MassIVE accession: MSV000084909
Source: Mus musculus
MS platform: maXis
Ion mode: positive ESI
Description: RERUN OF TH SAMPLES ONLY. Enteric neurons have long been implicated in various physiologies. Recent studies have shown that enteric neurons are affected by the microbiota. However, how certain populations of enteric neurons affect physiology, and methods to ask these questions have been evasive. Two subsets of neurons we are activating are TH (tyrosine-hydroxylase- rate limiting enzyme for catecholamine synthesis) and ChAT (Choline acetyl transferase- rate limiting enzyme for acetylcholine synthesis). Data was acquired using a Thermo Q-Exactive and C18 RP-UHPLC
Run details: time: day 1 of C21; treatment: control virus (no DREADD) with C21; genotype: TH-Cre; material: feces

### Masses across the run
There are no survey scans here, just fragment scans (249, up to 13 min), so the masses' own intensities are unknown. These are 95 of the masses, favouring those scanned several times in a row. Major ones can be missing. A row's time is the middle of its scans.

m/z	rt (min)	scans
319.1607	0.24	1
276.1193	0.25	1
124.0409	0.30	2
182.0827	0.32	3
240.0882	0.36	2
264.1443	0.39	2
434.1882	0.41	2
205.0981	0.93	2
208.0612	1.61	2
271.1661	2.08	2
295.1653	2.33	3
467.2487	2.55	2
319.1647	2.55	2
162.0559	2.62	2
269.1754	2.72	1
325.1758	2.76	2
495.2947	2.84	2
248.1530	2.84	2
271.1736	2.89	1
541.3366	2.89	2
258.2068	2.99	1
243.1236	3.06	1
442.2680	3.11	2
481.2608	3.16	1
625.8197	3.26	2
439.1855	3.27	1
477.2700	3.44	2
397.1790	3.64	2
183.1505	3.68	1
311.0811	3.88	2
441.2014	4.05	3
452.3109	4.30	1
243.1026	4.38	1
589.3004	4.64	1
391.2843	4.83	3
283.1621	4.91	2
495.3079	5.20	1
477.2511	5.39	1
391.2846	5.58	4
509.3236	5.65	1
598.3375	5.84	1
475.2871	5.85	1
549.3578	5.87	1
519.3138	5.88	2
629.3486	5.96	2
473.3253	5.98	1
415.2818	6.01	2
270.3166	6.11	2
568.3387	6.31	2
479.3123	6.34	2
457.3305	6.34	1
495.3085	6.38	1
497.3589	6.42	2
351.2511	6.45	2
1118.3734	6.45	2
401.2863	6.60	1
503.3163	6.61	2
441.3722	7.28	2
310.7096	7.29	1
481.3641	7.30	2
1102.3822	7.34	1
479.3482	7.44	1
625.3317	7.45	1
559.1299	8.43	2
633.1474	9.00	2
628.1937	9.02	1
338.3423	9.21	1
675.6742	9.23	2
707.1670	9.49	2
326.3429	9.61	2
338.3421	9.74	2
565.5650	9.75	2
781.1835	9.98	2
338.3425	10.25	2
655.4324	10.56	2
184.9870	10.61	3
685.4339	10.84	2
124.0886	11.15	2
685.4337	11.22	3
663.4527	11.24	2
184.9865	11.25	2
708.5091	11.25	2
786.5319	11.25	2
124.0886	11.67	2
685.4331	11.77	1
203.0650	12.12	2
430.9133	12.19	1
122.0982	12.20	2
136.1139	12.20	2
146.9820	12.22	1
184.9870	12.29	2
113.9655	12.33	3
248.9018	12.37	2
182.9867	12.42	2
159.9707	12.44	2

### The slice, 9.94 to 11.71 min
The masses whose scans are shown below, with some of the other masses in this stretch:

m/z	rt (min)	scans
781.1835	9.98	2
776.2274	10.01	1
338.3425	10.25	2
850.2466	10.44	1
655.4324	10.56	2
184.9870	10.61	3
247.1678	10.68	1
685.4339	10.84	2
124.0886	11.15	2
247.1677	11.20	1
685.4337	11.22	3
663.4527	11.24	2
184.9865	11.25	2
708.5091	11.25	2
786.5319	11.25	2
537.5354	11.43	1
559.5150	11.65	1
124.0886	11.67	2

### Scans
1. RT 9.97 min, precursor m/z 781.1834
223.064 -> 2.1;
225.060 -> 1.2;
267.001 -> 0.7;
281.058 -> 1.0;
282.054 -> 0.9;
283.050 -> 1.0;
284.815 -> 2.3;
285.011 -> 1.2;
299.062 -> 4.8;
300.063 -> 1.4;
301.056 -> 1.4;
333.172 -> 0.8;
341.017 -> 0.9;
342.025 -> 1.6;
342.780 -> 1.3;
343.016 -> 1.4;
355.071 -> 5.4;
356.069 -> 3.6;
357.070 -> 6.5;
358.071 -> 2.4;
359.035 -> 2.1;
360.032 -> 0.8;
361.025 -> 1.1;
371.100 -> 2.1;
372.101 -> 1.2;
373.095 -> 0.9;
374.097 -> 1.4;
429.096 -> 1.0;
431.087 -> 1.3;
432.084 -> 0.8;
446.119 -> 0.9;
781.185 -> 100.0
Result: Reads as siloxane background ion. A better scan would help confirm this. Confidence 0.92.

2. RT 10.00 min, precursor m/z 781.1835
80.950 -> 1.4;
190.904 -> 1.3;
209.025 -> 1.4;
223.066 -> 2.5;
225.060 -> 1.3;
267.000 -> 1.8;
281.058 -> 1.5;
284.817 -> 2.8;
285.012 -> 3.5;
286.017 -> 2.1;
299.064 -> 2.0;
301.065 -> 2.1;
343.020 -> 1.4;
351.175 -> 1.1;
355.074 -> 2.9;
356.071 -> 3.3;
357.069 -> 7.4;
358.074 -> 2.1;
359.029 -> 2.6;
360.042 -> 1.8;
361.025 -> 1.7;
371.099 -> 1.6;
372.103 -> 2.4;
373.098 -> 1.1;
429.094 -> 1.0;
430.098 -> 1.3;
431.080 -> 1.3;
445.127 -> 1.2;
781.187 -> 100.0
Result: Reads as siloxane background ion. A better scan would help confirm this. Confidence 0.93.

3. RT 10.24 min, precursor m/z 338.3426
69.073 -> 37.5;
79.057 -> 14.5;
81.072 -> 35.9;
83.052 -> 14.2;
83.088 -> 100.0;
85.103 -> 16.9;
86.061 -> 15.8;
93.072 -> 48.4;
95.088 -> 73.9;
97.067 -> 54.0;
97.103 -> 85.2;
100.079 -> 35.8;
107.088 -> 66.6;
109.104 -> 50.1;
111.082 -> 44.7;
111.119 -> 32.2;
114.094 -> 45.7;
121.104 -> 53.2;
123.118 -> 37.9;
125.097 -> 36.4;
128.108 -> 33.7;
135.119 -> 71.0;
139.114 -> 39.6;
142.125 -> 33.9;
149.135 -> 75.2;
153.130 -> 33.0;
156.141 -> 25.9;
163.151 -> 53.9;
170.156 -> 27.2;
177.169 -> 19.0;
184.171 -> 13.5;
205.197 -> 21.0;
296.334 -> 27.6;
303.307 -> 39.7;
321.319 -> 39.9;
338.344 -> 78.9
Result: Tentatively the lipid FA 22:1 amide (C22H43NO, [M+H]+). Confidence 0.97.
Fragment ions:
  338.344 = C22H44NO+ precursor
  321.319 = C22H41O+ (NH3 lost)
  303.307 = C22H39+ (H2O + NH3 lost)
  296.334 = C20H42N+ (C2H2O lost)
  184.171 = C11H22NO+
  170.156 = C10H20NO+
  163.151 = C12H19+
  156.141 = C9H18NO+
  153.130 = C10H17O+
  149.135 = C11H17+
  142.125 = C8H16NO+
  139.114 = C9H15O+
  135.119 = C10H15+
  128.108 = C7H14NO+
  125.097 = C8H13O+
  123.118 = C9H15+
  121.104 = C9H13+
  114.094 = C6H12NO+
  111.119 = C8H15+
  111.082 = C7H11O+
  109.104 = C8H13+
  107.088 = C8H11+
  97.103 = C7H13+
  97.067 = C6H9O+
  95.088 = C7H11+
  93.072 = C7H9+
  86.061 = C4H8NO+
  85.103 = C6H13+
  83.088 = C6H11+
  83.052 = C5H7O+
  81.072 = C6H9+
  79.057 = C6H7+

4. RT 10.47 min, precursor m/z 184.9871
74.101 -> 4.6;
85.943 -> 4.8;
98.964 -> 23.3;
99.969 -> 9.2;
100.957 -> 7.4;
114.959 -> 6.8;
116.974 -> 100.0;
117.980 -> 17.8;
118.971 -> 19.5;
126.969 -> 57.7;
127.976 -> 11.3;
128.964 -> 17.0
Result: Reads as inorganic or metal-containing ion. Confidence 0.80.

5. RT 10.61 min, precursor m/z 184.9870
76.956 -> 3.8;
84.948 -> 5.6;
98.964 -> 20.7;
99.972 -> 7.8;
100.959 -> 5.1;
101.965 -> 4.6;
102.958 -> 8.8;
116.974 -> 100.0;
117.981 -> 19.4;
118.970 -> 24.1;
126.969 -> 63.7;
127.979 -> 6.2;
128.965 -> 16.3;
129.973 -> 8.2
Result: Reads as inorganic or metal-containing ion. Confidence 0.80.

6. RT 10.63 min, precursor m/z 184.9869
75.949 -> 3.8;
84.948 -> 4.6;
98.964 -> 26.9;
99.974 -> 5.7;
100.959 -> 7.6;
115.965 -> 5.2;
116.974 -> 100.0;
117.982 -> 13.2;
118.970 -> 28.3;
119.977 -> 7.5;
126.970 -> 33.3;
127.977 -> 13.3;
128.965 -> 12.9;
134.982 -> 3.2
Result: Reads as inorganic or metal-containing ion. Confidence 0.80.

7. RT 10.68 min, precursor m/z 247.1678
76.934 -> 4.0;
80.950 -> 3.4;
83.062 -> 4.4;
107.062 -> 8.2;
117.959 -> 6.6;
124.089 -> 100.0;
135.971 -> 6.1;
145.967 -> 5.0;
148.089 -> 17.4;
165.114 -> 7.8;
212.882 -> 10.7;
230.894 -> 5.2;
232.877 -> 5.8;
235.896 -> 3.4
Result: Ion formula probably C12H19N6+. Confidence 0.74.
Fragment ions:
  165.114 = C8H13N4+ (C4H6N2 lost)
  148.089 = C8H10N3+ (C4H9N3 lost)
  124.089 = C6H10N3+
  107.062 = C6H7N2+
  83.062 = C4H7N2+

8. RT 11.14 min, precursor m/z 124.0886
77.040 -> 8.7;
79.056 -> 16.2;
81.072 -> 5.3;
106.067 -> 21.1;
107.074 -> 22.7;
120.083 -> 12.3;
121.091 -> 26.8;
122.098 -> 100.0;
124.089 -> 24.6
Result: Small ions: 81.072 C6H9+, 79.056 C6H7+.

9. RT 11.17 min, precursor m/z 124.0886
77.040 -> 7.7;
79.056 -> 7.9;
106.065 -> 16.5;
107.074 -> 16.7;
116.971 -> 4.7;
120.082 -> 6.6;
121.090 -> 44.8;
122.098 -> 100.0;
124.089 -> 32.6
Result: Small ions: 79.056 C6H7+.

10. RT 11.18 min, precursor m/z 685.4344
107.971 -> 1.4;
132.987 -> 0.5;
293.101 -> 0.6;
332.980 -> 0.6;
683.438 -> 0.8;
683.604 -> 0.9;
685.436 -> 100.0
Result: Ion formula C42H63NaO4P+; adduct and structure open. Another ion of the same compound would help confirm this.

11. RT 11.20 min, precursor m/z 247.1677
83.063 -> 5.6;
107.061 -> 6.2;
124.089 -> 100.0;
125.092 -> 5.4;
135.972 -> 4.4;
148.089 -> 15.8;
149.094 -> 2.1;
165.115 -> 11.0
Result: Ion formula probably C12H19N6+. Confidence 0.74.
Fragment ions:
  165.115 = C8H13N4+ (C4H6N2 lost)
  148.089 = C8H10N3+ (C4H9N3 lost)
  124.089 = C6H10N3+
  107.061 = C6H7N2+
  83.063 = C4H7N2+

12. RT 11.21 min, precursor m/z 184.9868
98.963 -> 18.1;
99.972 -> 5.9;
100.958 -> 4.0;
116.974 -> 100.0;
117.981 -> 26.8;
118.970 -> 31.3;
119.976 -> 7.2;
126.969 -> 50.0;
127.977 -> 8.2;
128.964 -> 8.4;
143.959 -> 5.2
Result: Reads as inorganic or metal-containing ion. Confidence 0.80.

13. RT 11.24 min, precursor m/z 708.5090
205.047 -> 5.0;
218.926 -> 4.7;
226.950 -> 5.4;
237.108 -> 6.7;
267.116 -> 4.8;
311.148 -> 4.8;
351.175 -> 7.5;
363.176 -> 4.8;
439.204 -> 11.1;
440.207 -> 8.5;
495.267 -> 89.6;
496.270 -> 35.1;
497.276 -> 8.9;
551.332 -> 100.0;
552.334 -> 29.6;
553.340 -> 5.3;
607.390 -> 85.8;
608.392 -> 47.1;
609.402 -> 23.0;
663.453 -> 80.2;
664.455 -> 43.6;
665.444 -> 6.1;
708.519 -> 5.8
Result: Candidate ion formulas, none certain: C40H70NO9+ 0.10. Mass differences fit C2H7N to 663.453.

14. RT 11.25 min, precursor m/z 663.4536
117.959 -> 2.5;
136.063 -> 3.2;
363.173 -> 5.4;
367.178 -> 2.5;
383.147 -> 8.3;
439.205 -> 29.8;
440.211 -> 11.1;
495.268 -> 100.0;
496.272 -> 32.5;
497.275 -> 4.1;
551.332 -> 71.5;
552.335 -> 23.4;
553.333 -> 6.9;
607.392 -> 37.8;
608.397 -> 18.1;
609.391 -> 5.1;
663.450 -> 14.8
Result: Tris(2,4-di-tert-butylphenyl)phosphate, C42H63O4P, [M+H]+, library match (level 2). SMILES CC(C)(C)c1ccc(OP(=O)(Oc2ccc(C(C)(C)C)cc2C(C)(C)C)Oc2ccc(C(C)(C)C)cc2C(C)(C)C)c(C(C)(C)C)c1. Compound class: Organic phosphoric acids and derivatives.
Fragment ions:
  607.392 = C38H56O4P+ (C4H8 lost)
  551.332 = C34H48O4P+
  495.268 = C30H40O4P+
  439.205 = C26H32O4P+
  383.147 = C22H24O4P+

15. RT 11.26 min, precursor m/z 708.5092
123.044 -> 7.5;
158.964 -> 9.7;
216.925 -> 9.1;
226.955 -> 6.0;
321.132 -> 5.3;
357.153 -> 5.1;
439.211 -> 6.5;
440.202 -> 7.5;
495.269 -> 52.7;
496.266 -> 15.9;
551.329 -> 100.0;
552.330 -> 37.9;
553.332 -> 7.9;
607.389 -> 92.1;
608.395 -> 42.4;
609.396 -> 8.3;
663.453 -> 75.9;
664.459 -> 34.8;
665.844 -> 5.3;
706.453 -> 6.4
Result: Candidate ion formulas, none certain: C37H76NO7P2+ 0.20.

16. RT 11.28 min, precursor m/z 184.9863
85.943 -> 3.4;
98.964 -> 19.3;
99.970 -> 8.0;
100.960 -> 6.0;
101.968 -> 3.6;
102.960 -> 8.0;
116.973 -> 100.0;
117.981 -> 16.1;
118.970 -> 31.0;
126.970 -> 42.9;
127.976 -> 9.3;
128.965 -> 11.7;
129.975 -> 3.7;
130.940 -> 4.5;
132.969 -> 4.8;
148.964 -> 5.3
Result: Reads as inorganic or metal-containing ion. Confidence 0.80.

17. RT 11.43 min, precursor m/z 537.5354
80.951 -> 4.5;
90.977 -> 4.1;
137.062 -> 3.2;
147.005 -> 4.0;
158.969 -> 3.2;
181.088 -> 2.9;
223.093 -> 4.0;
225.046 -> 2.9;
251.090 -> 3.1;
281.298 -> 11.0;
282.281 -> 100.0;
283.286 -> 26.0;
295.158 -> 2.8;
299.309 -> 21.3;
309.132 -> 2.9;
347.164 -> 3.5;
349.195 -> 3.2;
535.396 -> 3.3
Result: [M+H]+ of C34H68N2O2; a weak lead is N-[2-(hexadecanoylamino)ethyl]hexadecanamide, CCCCCCCCCCCCCCCC(=O)NCCNC(=O)CCCCCCCCCCCCCCC or something close to it. Confidence 0.66. Likely class: Fatty Acyls.
Fragment ions:
  299.309 = C18H39N2O+
  282.281 = C18H36NO+
  281.298 = C18H37N2+

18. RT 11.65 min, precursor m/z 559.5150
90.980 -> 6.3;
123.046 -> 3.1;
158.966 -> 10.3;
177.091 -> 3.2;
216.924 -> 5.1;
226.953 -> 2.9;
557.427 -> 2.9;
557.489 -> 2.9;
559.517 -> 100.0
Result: Reads as inorganic or metal-containing ion. Confidence 0.80.

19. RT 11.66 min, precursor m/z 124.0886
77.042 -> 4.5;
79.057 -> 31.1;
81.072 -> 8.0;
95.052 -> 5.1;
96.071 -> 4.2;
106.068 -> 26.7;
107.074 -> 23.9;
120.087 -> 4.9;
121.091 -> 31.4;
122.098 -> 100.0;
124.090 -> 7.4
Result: Small ions: 81.072 C6H9+, 79.057 C6H7+.

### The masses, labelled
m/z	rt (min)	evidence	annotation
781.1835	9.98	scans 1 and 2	probably a siloxane background ion
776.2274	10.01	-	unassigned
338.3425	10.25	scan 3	tentatively FA 22:1 amide, C22H43NO [M+H]+, usually a lab contaminant
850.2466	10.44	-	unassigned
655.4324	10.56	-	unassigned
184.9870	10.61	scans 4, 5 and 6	probably an inorganic or metal-containing ion
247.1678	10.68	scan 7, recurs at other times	tentatively C12H19N6+ (perhaps background, or a peak's tail)
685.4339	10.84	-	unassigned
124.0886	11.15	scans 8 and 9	unassigned
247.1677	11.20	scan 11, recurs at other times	tentatively C12H19N6+ (perhaps background, or a peak's tail)
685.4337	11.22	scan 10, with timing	probably [M+Na]+ of the molecule that gives 663.4527 (putatively Tris(2,4-di-tert-butylphenyl)phosphate), usually a lab contaminant
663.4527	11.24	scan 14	putatively Tris(2,4-di-tert-butylphenyl)phosphate, C42H63O4P [M+H]+, usually a lab contaminant
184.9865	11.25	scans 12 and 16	probably an inorganic or metal-containing ion
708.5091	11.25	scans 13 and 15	unassigned
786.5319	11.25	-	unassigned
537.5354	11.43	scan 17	tentatively N-[2-(hexadecanoylamino)ethyl]hexadecanamide or an isomer, C34H68N2O2 [M+H]+, usually a lab contaminant
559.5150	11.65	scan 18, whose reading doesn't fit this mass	unassigned
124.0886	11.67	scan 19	unassigned

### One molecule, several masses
- At 11.24 min, 2 masses probably come from one molecule, putatively Tris(2,4-di-tert-butylphenyl)phosphate (C42H63O4P), usually a lab contaminant: 663.4527 [M+H]+ and 685.4337 [M+Na]+.